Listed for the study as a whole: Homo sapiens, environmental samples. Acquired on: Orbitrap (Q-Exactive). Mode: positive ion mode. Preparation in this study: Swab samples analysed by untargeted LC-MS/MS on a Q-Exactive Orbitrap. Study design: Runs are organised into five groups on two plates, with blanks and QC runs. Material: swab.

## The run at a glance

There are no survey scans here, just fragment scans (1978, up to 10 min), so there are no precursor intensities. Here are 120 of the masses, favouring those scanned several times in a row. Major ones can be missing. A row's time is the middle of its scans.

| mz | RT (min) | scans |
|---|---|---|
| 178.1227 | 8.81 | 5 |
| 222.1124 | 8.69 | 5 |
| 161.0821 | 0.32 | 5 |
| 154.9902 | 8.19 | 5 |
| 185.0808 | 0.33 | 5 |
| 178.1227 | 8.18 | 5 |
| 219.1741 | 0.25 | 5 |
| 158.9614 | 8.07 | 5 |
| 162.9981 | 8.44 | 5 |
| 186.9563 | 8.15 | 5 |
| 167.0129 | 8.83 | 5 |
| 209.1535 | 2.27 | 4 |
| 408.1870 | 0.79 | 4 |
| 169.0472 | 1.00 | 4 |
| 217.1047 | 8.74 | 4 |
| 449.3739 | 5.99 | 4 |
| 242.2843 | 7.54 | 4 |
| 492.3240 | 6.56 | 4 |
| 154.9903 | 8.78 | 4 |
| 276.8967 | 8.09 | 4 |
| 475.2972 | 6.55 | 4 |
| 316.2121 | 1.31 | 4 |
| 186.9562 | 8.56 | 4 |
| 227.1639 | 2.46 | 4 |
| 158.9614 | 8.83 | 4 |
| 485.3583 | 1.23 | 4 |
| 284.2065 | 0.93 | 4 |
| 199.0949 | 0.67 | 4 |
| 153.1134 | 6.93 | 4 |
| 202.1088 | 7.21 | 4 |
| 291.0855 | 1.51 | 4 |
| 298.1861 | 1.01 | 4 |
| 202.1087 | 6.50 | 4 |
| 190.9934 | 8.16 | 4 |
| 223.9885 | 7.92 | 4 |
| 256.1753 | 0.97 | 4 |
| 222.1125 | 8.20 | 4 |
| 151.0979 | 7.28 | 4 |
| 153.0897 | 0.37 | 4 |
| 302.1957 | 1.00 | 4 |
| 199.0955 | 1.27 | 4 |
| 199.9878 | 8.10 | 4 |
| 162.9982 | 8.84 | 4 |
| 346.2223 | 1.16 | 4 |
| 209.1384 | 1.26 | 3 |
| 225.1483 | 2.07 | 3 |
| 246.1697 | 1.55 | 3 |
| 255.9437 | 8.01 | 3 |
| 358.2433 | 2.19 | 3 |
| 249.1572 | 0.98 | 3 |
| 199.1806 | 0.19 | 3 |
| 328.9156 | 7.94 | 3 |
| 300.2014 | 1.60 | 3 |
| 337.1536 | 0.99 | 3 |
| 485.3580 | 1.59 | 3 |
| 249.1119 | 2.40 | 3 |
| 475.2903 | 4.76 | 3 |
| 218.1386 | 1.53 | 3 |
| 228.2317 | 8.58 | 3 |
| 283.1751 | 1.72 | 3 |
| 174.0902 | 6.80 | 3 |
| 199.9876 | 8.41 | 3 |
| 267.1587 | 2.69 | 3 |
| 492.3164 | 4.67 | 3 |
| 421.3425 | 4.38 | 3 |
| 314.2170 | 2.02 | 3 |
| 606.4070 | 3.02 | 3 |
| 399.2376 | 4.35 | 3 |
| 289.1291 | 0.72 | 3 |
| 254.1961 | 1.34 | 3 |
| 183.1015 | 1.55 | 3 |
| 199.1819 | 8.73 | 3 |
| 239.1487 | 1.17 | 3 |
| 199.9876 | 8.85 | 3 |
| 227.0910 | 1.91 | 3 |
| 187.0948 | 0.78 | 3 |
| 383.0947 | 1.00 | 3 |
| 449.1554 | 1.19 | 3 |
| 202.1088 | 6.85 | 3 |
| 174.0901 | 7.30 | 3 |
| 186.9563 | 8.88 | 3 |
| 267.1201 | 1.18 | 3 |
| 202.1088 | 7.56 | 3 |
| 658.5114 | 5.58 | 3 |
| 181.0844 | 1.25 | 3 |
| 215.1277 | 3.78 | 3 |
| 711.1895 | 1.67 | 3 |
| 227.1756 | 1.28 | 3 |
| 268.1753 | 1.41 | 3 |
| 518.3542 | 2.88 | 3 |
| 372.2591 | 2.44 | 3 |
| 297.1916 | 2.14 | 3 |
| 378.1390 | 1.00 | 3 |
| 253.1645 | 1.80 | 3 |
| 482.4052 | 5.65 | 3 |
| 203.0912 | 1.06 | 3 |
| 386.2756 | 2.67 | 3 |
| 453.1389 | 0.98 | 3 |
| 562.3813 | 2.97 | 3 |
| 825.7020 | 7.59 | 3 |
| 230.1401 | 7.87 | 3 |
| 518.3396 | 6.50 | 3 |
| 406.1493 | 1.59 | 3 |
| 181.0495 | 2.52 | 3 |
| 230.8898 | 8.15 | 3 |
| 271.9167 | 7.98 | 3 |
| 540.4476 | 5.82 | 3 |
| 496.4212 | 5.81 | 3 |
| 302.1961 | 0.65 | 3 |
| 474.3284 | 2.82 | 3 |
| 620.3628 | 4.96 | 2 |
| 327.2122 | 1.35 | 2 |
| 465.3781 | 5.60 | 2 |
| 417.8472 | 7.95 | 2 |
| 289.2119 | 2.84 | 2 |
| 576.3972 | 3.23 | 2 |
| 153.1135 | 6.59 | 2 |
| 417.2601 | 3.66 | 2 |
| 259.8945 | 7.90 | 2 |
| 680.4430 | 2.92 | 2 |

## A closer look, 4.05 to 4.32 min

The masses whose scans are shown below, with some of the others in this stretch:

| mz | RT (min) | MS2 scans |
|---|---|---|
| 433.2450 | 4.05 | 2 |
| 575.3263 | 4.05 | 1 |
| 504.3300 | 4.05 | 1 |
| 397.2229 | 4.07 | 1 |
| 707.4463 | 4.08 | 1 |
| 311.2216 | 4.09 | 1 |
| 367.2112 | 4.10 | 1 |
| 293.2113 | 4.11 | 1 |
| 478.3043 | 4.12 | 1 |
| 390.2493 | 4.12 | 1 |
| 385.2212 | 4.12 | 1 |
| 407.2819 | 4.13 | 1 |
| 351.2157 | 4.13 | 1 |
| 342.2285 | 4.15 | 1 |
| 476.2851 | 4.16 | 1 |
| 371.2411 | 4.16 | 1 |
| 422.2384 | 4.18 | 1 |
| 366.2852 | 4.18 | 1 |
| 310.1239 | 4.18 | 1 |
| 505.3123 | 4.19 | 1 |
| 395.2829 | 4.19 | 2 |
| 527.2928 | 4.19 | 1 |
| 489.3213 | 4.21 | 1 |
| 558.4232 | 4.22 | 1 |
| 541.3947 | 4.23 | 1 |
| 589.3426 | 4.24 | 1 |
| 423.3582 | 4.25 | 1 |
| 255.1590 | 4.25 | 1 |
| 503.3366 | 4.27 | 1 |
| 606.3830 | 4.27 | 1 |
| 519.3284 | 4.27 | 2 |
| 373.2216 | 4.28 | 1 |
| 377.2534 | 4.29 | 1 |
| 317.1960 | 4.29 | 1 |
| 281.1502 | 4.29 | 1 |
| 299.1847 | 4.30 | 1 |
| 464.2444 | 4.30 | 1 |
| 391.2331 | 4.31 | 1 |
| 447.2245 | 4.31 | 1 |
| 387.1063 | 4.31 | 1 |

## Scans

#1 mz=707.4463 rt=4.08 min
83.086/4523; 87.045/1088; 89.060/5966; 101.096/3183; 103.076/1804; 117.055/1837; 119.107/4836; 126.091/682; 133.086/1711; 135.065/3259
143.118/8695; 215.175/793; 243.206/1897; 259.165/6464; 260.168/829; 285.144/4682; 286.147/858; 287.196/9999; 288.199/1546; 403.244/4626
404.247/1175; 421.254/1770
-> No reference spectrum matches. Ranked ion formulas (unconfirmed): C38H63N2O10+ 0.14. Low-mass fragments fit 143.118 C7H15N2O+, 126.091 C7H12NO+, 119.107 C6H15O2+, 117.055 C5H9O3+, 103.076 C5H11O2+, 101.096 C6H13O+, 89.060 C4H9O2+, 87.045 C4H7O2+, 83.086 C6H11+.

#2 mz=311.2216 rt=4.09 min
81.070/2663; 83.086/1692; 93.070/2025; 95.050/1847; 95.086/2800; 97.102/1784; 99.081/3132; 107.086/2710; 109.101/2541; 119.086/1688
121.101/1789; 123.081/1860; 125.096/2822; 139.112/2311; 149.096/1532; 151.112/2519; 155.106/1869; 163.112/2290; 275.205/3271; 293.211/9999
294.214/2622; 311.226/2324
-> The ion is C18H31O4+. Confidence 1.00.
Annotated peaks: 81.070 = C6H9+ | 83.086 = C6H11+ | 93.070 = C7H9+ | 95.050 = C6H7O+ | 95.086 = C7H11+ | 97.102 = C7H13+ | 99.081 = C6H11O+ | 107.086 = C8H11+ | 109.101 = C8H13+ | 119.086 = C9H11+ | 121.101 = C9H13+ | 123.081 = C8H11O+ | 125.096 = C8H13O+ | 139.112 = C9H15O+ | 149.096 = C10H13O+ | 151.112 = C10H15O+ | 155.106 = C9H15O2+ | 163.112 = C11H15O+ | 311.226 = precursor

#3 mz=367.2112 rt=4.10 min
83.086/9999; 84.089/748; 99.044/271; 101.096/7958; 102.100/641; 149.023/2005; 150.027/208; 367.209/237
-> Likely formula C20H30O6 ([M+H]+, ion C20H31O6+). Confidence 0.88.
Structure candidates for C20H30O6 [M+H]+, most likely first: bis(6-hydroxyhexyl) benzene-1,3-dicarboxylate, O=C(OCCCCCCO)c1cccc(C(=O)OCCCCCCO)c1: 13% | bis(6-hydroxyhexyl) benzene-1,4-dicarboxylate, O=C(OCCCCCCO)c1ccc(C(=O)OCCCCCCO)cc1: 7% | something else: 80%
Annotated peaks: 83.086 = C6H11+ | 101.096 = C6H13O+ | 149.023 = C8H5O3+ | 367.209 = precursor

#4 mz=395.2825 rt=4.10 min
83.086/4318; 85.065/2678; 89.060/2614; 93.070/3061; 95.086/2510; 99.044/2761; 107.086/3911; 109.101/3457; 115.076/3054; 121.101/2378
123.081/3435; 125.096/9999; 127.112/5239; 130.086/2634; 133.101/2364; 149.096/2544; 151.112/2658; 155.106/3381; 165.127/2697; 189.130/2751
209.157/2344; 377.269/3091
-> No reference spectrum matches. No formula scored well. Low-mass fragments fit 165.127 C11H17O+, 155.106 C9H15O2+, 151.112 C10H15O+, 149.096 C10H13O+, 130.086 C6H12NO2+, 127.112 C8H15O+, 125.096 C8H13O+, 123.081 C8H11O+, 121.101 C9H13+, 115.076 C6H11O2+, 109.101 C8H13+, 107.086 C8H11+, 99.044 C5H7O2+, 95.086 C7H11+, 93.070 C7H9+, 89.060 C4H9O2+, 85.065 C5H9O+, 83.086 C6H11+.

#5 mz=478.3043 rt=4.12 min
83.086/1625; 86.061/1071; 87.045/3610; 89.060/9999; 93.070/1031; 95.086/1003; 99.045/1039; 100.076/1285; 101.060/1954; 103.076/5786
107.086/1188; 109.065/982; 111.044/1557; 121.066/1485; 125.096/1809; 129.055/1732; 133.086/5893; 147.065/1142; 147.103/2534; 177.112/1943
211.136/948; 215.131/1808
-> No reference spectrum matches. No formula scored well. Low-mass fragments fit 129.055 C6H9O3+, 125.096 C8H13O+, 111.044 C6H7O2+, 109.065 C7H9O+, 107.086 C8H11+, 103.076 C5H11O2+, 101.060 C5H9O2+, 100.076 C5H10NO+, 99.045 C5H7O2+, 95.086 C7H11+, 93.070 C7H9+, 89.060 C4H9O2+, 87.045 C4H7O2+, 86.061 C4H8NO+, 83.086 C6H11+.

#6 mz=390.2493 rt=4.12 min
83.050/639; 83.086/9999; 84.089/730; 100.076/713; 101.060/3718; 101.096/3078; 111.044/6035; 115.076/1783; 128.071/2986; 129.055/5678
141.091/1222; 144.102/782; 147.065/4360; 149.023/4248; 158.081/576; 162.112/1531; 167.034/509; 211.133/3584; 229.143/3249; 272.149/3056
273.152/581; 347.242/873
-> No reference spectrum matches. Ranked ion formulas (unconfirmed): C19H36NO7+ 0.38. Low-mass fragments fit 162.112 C7H16NO3+, 158.081 C7H12NO3+, 149.023 C8H5O3+, 144.102 C7H14NO2+, 141.091 C8H13O2+, 129.055 C6H9O3+, 128.071 C6H10NO2+, 115.076 C6H11O2+, 111.044 C6H7O2+, 101.096 C6H13O+, 101.060 C5H9O2+, 100.076 C5H10NO+, 83.086 C6H11+, 83.050 C5H7O+.

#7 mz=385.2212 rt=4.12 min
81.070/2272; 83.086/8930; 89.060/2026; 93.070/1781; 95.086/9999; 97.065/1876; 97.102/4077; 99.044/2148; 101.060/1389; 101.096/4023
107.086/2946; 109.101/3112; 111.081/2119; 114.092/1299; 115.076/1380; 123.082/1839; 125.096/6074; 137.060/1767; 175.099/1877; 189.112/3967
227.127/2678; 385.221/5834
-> Ion formula probably C20H33O7+. This ion alone may not settle the call. Confidence 0.83.
Annotated peaks: 81.070 = C6H9+ | 83.086 = C6H11+ | 89.060 = C4H9O2+ | 93.070 = C7H9+ | 95.086 = C7H11+ | 97.065 = C6H9O+ | 97.102 = C7H13+ | 99.044 = C5H7O2+ | 101.060 = C5H9O2+ | 101.096 = C6H13O+ | 107.086 = C8H11+ | 109.101 = C8H13+ | 111.081 = C7H11O+ | 115.076 = C6H11O2+ | 125.096 = C8H13O+ | 137.060 = C8H9O2+ | 189.112 = C9H17O4+ | 385.221 = precursor

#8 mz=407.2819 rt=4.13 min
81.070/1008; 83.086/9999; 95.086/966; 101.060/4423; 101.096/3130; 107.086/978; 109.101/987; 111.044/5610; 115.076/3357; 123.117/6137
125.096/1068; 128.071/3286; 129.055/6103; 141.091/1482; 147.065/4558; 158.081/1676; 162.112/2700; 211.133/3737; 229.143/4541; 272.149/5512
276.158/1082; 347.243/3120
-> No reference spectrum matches. No formula scored well. Low-mass fragments fit 162.112 C7H16NO3+, 158.081 C7H12NO3+, 141.091 C8H13O2+, 129.055 C6H9O3+, 128.071 C6H10NO2+, 125.096 C8H13O+, 123.117 C9H15+, 115.076 C6H11O2+, 111.044 C6H7O2+, 109.101 C8H13+, 107.086 C8H11+, 101.096 C6H13O+, 101.060 C5H9O2+, 95.086 C7H11+, 83.086 C6H11+, 81.070 C6H9+.

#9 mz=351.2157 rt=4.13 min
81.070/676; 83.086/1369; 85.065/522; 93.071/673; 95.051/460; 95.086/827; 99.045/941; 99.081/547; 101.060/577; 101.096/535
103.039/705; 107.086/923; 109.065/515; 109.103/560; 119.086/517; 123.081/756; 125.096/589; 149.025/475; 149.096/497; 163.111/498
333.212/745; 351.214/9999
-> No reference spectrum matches. Ranked ion formulas (unconfirmed): C20H31O5+ 0.51. Assuming C20H31O5+: peaks explained: 163.111 C11H15O+, 149.096 C10H13O+, 125.096 C8H13O+, 123.081 C8H11O+, 119.086 C9H11+, 109.065 C7H9O+, 107.086 C8H11+, 103.039 C4H7O3+, 101.096 C6H13O+, 101.060 C5H9O2+, 99.081 C6H11O+, 99.045 C5H7O2+, 95.086 C7H11+, 85.065 C5H9O+, 83.086 C6H11+, 81.070 C6H9+.

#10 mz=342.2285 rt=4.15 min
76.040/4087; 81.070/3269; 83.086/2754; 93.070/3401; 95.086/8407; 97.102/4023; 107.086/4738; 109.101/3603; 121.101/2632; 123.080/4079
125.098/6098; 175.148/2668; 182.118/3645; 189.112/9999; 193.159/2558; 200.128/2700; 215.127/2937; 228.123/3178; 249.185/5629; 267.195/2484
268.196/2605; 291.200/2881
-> Tentatively the lipid FA 16:2;O2 amide of glycine (C18H31NO5, [M+H]+). Confidence 0.53.
Annotated peaks: 76.040 = C2H6NO2+ | 81.070 = C6H9+ | 83.086 = C6H11+ | 93.070 = C7H9+ | 95.086 = C7H11+ | 97.102 = C7H13+ | 107.086 = C8H11+ | 109.101 = C8H13+ | 121.101 = C9H13+ | 123.080 = C8H11O+ | 175.148 = C13H19+ | 182.118 = C10H16NO2+ | 189.112 = C9H17O4+ | 193.159 = C13H21O+ | 200.128 = C10H18NO3+ | 215.127 = C11H19O4+ | 228.123 = C11H18NO4+ | 249.185 = C16H25O2+ (loss of C2H7NO3) | 267.195 = C16H27O3+ (loss of C2H5NO2)

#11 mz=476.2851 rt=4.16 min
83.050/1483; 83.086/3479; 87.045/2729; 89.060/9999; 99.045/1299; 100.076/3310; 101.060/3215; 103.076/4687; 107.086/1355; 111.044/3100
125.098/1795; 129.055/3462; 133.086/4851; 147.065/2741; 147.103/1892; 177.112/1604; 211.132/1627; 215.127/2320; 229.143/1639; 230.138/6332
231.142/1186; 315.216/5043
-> Ion formula probably C23H42NO9+. A better scan would help confirm this. Confidence 0.79.
Annotated peaks: 83.050 = C5H7O+ | 83.086 = C6H11+ | 87.045 = C4H7O2+ | 89.060 = C4H9O2+ | 101.060 = C5H9O2+ | 103.076 = C5H11O2+ | 107.086 = C8H11+ | 111.044 = C6H7O2+ | 129.055 = C6H9O3+ | 147.065 = C6H11O4+ | 211.132 = C12H19O3+ | 215.127 = C11H19O4+ | 229.143 = C12H21O4+ | 230.138 = C11H20NO4+

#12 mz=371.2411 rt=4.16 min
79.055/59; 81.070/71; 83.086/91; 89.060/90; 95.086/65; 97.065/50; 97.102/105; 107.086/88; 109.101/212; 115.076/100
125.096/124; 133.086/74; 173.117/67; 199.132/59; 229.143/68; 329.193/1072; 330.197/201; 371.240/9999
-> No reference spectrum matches. No formula scored well. Low-mass fragments fit 173.117 C9H17O3+, 125.096 C8H13O+, 115.076 C6H11O2+, 109.101 C8H13+, 107.086 C8H11+, 97.102 C7H13+, 95.086 C7H11+, 89.060 C4H9O2+, 83.086 C6H11+, 81.070 C6H9+, 79.055 C6H7+.

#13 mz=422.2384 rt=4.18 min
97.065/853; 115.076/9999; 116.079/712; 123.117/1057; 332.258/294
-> Ion formula probably C19H36NO9+. Confidence 0.51.
Annotated peaks: 97.065 = C6H9O+ | 115.076 = C6H11O2+ | 123.117 = C9H15+

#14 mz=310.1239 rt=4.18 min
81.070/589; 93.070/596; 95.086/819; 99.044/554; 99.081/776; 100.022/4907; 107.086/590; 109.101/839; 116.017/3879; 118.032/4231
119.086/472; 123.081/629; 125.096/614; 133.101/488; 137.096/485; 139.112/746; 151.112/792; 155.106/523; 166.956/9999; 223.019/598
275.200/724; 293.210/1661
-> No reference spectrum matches. No formula scored well. Low-mass fragments fit 155.106 C9H15O2+, 151.112 C10H15O+, 139.112 C9H15O+, 125.096 C8H13O+, 123.081 C8H11O+, 109.101 C8H13+, 107.086 C8H11+, 99.081 C6H11O+, 99.044 C5H7O2+, 95.086 C7H11+, 93.070 C7H9+, 81.070 C6H9+.

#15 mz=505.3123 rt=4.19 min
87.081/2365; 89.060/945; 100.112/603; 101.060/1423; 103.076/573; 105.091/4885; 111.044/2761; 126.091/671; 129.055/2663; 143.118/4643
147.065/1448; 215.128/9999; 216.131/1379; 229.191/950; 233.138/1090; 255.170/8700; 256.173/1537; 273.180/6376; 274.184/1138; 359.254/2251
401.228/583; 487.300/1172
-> Likely formula C24H44N2O9 ([M+H]+, ion C24H45N2O9+). Confidence 0.81.
Annotated peaks: 87.081 = C5H11O+ | 89.060 = C4H9O2+ | 100.112 = C6H14N+ | 101.060 = C5H9O2+ | 103.076 = C5H11O2+ | 105.091 = C5H13O2+ | 111.044 = C6H7O2+ | 126.091 = C7H12NO+ | 129.055 = C6H9O3+ | 143.118 = C7H15N2O+ | 147.065 = C6H11O4+ | 215.128 = C11H19O4+ | 229.191 = C12H25N2O2+ | 233.138 = C11H21O5+ | 255.170 = C13H23N2O3+ | 273.180 = C13H25N2O4+ | 359.254 = C18H35N2O5+ | 401.228 = C19H33N2O7+

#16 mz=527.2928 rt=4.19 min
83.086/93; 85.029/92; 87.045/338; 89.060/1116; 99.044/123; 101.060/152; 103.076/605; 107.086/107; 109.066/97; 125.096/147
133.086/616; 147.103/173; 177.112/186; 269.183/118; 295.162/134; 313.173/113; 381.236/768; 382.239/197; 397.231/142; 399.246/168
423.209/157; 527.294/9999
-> Comes out with scan 15, and together they fit one molecule, C24H44N2O9, as [M+H]+ there and [M+Na]+ here. So this ion is probably C24H44N2NaO9+.
Annotated peaks: 83.086 = C6H11+ | 85.029 = C4H5O2+ | 87.045 = C4H7O2+ | 89.060 = C4H9O2+ | 99.044 = C5H7O2+ | 101.060 = C5H9O2+ | 103.076 = C5H11O2+ | 107.086 = C8H11+ | 125.096 = C8H13O+ | 295.162 = C13H24N2NaO4+ | 313.173 = C13H26N2NaO5+ | 381.236 = C18H34N2NaO5+ | 397.231 = C18H34N2NaO6+ | 399.246 = C18H36N2NaO6+ | 527.294 = precursor

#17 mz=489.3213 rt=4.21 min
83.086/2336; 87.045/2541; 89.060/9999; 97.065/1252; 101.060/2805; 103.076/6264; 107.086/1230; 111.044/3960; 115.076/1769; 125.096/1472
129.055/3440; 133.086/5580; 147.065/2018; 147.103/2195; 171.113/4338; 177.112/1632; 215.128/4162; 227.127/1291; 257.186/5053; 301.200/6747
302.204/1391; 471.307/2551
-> Ion formula probably C29H45O6+. Confidence 0.75.
Annotated peaks: 83.086 = C6H11+ | 87.045 = C4H7O2+ | 97.065 = C6H9O+ | 101.060 = C5H9O2+ | 103.076 = C5H11O2+ | 107.086 = C8H11+ | 111.044 = C6H7O2+ | 115.076 = C6H11O2+ | 125.096 = C8H13O+ | 129.055 = C6H9O3+ | 147.065 = C6H11O4+ | 215.128 = C11H19O4+ | 227.127 = C12H19O4+

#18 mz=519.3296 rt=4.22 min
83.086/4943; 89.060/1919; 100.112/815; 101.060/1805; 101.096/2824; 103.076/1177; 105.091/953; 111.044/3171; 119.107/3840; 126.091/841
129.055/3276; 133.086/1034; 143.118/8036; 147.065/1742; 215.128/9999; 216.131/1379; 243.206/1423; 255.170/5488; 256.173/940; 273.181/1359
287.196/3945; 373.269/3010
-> Ion formula probably C30H47O7+. A better scan would help confirm this. Confidence 0.70.
Annotated peaks: 83.086 = C6H11+ | 101.060 = C5H9O2+ | 101.096 = C6H13O+ | 103.076 = C5H11O2+ | 105.091 = C5H13O2+ | 111.044 = C6H7O2+ | 119.107 = C6H15O2+ | 129.055 = C6H9O3+ | 147.065 = C6H11O4+ | 215.128 = C11H19O4+

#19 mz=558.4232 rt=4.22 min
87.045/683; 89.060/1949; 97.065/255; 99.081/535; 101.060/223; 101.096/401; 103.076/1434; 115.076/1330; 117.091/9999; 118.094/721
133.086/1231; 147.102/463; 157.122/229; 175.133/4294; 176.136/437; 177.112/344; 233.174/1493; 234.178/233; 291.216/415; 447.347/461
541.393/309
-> Tentatively PPG (9), CC(O)COC(C)COC(C)COC(C)COC(C)COC(C)COC(C)COC(C)COC(C)CO (C27H56O10, [M+NH4]+). Confidence 0.64.
Structure candidates for C27H56O10 [M+NH4]+, most likely first: PPG (9), CC(O)COC(C)COC(C)COC(C)COC(C)COC(C)COC(C)COC(C)COC(C)CO: 64% | something else: 36%
Annotated peaks: 87.045 = C4H7O2+ | 89.060 = C4H9O2+ | 99.081 = C6H11O+ | 101.096 = C6H13O+ | 103.076 = C5H11O2+ | 115.076 = C6H11O2+ | 117.091 = C6H13O2+ | 147.102 = C7H15O3+ | 175.133 = C9H19O3+ | 233.174 = C12H25O4+ | 291.216 = C15H31O5+

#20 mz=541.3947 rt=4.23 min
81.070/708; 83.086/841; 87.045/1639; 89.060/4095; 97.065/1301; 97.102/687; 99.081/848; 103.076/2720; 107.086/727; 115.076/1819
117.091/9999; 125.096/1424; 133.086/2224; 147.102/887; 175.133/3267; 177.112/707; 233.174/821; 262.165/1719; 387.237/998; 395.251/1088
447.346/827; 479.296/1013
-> Comes out with scan 19, and together they fit one molecule, C27H56O10, as [M+NH4]+ there and [M+H]+ here. Tentatively PPG (9), CC(O)COC(C)COC(C)COC(C)COC(C)COC(C)COC(C)COC(C)COC(C)CO or a related isomer (C27H56O10, [M+H]+). Confidence 0.65.
Structure candidates for C27H56O10 [M+H]+, most likely first: PPG (9), CC(O)COC(C)COC(C)COC(C)COC(C)COC(C)COC(C)COC(C)COC(C)CO: 32% | something else: 68%
Annotated peaks: 81.070 = C6H9+ | 83.086 = C6H11+ | 87.045 = C4H7O2+ | 89.060 = C4H9O2+ | 97.065 = C6H9O+ | 97.102 = C7H13+ | 99.081 = C6H11O+ | 103.076 = C5H11O2+ | 107.086 = C8H11+ | 115.076 = C6H11O2+ | 117.091 = C6H13O2+ | 125.096 = C8H13O+ | 147.102 = C7H15O3+ | 175.133 = C9H19O3+ | 233.174 = C12H25O4+

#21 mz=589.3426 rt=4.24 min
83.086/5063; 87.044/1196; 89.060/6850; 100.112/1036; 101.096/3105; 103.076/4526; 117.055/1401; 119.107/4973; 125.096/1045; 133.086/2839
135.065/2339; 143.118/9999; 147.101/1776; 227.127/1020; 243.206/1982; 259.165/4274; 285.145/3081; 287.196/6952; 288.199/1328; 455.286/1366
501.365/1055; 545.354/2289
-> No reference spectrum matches. No formula scored well. Precursor loses CO2 to 545.354. Low-mass fragments fit 147.101 C7H15O3+, 143.118 C7H15N2O+, 125.096 C8H13O+, 119.107 C6H15O2+, 117.055 C5H9O3+, 103.076 C5H11O2+, 101.096 C6H13O+, 100.112 C6H14N+, 89.060 C4H9O2+, 87.044 C4H7O2+, 83.086 C6H11+.

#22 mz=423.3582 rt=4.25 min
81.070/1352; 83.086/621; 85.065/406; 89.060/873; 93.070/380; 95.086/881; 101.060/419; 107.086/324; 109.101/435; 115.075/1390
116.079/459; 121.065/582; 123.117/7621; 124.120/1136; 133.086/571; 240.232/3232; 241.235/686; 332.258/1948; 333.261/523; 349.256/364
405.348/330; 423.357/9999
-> Ion formula probably C25H47N2O3+. Confidence 0.70.
Annotated peaks: 81.070 = C6H9+ | 83.086 = C6H11+ | 85.065 = C5H9O+ | 93.070 = C7H9+ | 95.086 = C7H11+ | 101.060 = C5H9O2+ | 107.086 = C8H11+ | 109.101 = C8H13+ | 115.075 = C6H11O2+ | 121.065 = C8H9O+ | 123.117 = C9H15+ | 240.232 = C15H30NO+ | 405.348 = C25H45N2O2+ (loss of H2O) | 423.357 = precursor

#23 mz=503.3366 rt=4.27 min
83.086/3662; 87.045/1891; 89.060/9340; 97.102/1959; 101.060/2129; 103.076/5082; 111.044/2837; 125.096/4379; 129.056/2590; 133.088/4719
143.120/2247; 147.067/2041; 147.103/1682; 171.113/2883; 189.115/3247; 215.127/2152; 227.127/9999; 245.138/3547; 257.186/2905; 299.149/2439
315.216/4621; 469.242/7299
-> Ion formula probably C30H47O6+. Confidence 0.83.
Structure candidates for C30H46O6 [M+H]+, most likely first: 22-Deoxocucurbitacin D, CC(C)(O)C=CCC(C)(O)C1C(O)CC2(C)C3CC=C4C(CC(O)C(=O)C4(C)C)C3(C)C(=O)CC12C: 9% | 22-Deoxoisocucurbitacin D, CC(C)(O)C=CCC(C)(O)C1C(O)CC2(C)C3CC=C4C(CC(=O)C(O)C4(C)C)C3(C)C(=O)CC12C: 3% | something else: 88%
Annotated peaks: 83.086 = C6H11+ | 87.045 = C4H7O2+ | 97.102 = C7H13+ | 101.060 = C5H9O2+ | 103.076 = C5H11O2+ | 111.044 = C6H7O2+ | 125.096 = C8H13O+ | 215.127 = C11H19O4+ | 227.127 = C12H19O4+ | 299.149 = C15H23O6+ | 315.216 = C17H31O5+

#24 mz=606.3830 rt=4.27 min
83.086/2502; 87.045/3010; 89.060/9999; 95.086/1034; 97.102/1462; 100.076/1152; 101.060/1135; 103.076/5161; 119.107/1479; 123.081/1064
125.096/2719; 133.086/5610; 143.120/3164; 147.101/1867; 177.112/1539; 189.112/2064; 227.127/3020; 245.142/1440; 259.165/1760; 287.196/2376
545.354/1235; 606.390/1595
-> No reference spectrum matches. No formula scored well. Low-mass fragments fit 147.101 C7H15O3+, 125.096 C8H13O+, 123.081 C8H11O+, 119.107 C6H15O2+, 103.076 C5H11O2+, 101.060 C5H9O2+, 100.076 C5H10NO+, 97.102 C7H13+, 95.086 C7H11+, 89.060 C4H9O2+, 87.045 C4H7O2+, 83.086 C6H11+.

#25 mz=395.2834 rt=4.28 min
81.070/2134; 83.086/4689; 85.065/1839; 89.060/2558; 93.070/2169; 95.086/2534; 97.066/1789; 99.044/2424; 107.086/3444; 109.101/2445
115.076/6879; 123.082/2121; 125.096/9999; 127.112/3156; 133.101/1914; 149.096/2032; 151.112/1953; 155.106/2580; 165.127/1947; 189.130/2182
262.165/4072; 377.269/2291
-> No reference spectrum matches. No formula scored well. Low-mass fragments fit 165.127 C11H17O+, 155.106 C9H15O2+, 151.112 C10H15O+, 149.096 C10H13O+, 127.112 C8H15O+, 125.096 C8H13O+, 115.076 C6H11O2+, 109.101 C8H13+, 107.086 C8H11+, 99.044 C5H7O2+, 95.086 C7H11+, 93.070 C7H9+, 89.060 C4H9O2+, 85.065 C5H9O+, 83.086 C6H11+, 81.070 C6H9+.

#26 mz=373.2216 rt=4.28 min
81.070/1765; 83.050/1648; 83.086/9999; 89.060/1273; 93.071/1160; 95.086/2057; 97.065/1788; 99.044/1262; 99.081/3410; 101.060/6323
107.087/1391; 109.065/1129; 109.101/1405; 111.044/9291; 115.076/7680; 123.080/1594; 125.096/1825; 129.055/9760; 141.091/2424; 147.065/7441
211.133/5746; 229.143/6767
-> Ion formula probably C19H33O7+. This ion alone may not settle the call. Confidence 0.86.
Annotated peaks: 81.070 = C6H9+ | 83.086 = C6H11+ | 89.060 = C4H9O2+ | 95.086 = C7H11+ | 97.065 = C6H9O+ | 99.044 = C5H7O2+ | 99.081 = C6H11O+ | 101.060 = C5H9O2+ | 109.065 = C7H9O+ | 109.101 = C8H13+ | 111.044 = C6H7O2+ | 115.076 = C6H11O2+ | 123.080 = C8H11O+ | 125.096 = C8H13O+ | 129.055 = C6H9O3+ | 141.091 = C8H13O2+ | 147.065 = C6H11O4+ | 211.133 = C12H19O3+ | 229.143 = C12H21O4+

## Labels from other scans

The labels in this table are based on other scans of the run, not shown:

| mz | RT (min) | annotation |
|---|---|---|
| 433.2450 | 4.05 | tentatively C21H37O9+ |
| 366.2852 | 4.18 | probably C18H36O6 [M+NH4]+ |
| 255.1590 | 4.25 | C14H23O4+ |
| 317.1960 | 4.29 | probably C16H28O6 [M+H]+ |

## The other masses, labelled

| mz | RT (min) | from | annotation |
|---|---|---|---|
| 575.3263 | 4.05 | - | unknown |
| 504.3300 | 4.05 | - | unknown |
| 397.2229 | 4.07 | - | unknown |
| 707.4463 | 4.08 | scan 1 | unknown |
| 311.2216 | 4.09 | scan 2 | C18H31O4+ |
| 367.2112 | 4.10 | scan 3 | probably C20H30O6 [M+H]+ |
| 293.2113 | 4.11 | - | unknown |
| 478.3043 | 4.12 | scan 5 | unknown |
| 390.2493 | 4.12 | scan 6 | unknown |
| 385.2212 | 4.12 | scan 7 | tentatively C20H33O7+ |
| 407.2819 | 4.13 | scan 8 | unknown |
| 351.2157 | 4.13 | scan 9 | unknown |
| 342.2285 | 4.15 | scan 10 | tentatively FA 16:2;O2 amide of glycine, C18H31NO5 [M+H]+ |
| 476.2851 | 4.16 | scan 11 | tentatively C23H42NO9+ |
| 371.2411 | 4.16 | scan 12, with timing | probably [M+Na]+ of the molecule that gives 366.2852 (C18H36O6) |
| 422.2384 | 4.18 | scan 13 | tentatively C19H36NO9+ |
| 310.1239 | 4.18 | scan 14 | unknown |
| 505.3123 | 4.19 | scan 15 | probably C24H44N2O9 [M+H]+ |
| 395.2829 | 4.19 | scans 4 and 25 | unknown |
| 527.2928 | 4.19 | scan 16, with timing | probably [M+Na]+ of the molecule that gives 505.3123 (C24H44N2O9) |
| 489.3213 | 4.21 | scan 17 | tentatively C29H45O6+ |
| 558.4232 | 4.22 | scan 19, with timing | probably [M+NH4]+ of the molecule that gives 541.3947 (tentatively PPG (9) or an isomer), usually a lab contaminant |
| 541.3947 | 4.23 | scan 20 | tentatively PPG (9) or an isomer, C27H56O10 [M+H]+, usually a lab contaminant |
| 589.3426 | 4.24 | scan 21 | unknown |
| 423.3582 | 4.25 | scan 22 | tentatively C25H47N2O3+ |
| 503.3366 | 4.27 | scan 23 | tentatively C30H47O6+ |
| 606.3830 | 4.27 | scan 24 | unknown |
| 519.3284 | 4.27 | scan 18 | tentatively C30H47O7+ |
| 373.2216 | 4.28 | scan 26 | tentatively C19H33O7+ |
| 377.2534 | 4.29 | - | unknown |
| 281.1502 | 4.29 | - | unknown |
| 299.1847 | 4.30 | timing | probably [M+H-H2O]+ of the molecule that gives 317.1960 (C16H28O6) |
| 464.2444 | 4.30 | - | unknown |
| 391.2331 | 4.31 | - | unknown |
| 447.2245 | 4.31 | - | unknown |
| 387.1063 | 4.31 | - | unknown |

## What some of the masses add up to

- At 4.18 min, 2 masses probably come from one molecule, C18H36O6: 366.2852 [M+NH4]+ and 371.2411 [M+Na]+.
- At 4.19 min, 2 masses probably come from one molecule, C24H44N2O9: 505.3123 [M+H]+ and 527.2928 [M+Na]+.
- At 4.23 min, 2 masses probably come from one molecule, tentatively PPG (9) or an isomer (C27H56O10), usually a lab contaminant: 541.3947 [M+H]+ and 558.4232 [M+NH4]+.
- At 4.29 min, 2 masses probably come from one molecule, C16H28O6: 317.1960 [M+H]+ and 299.1847 [M+H-H2O]+.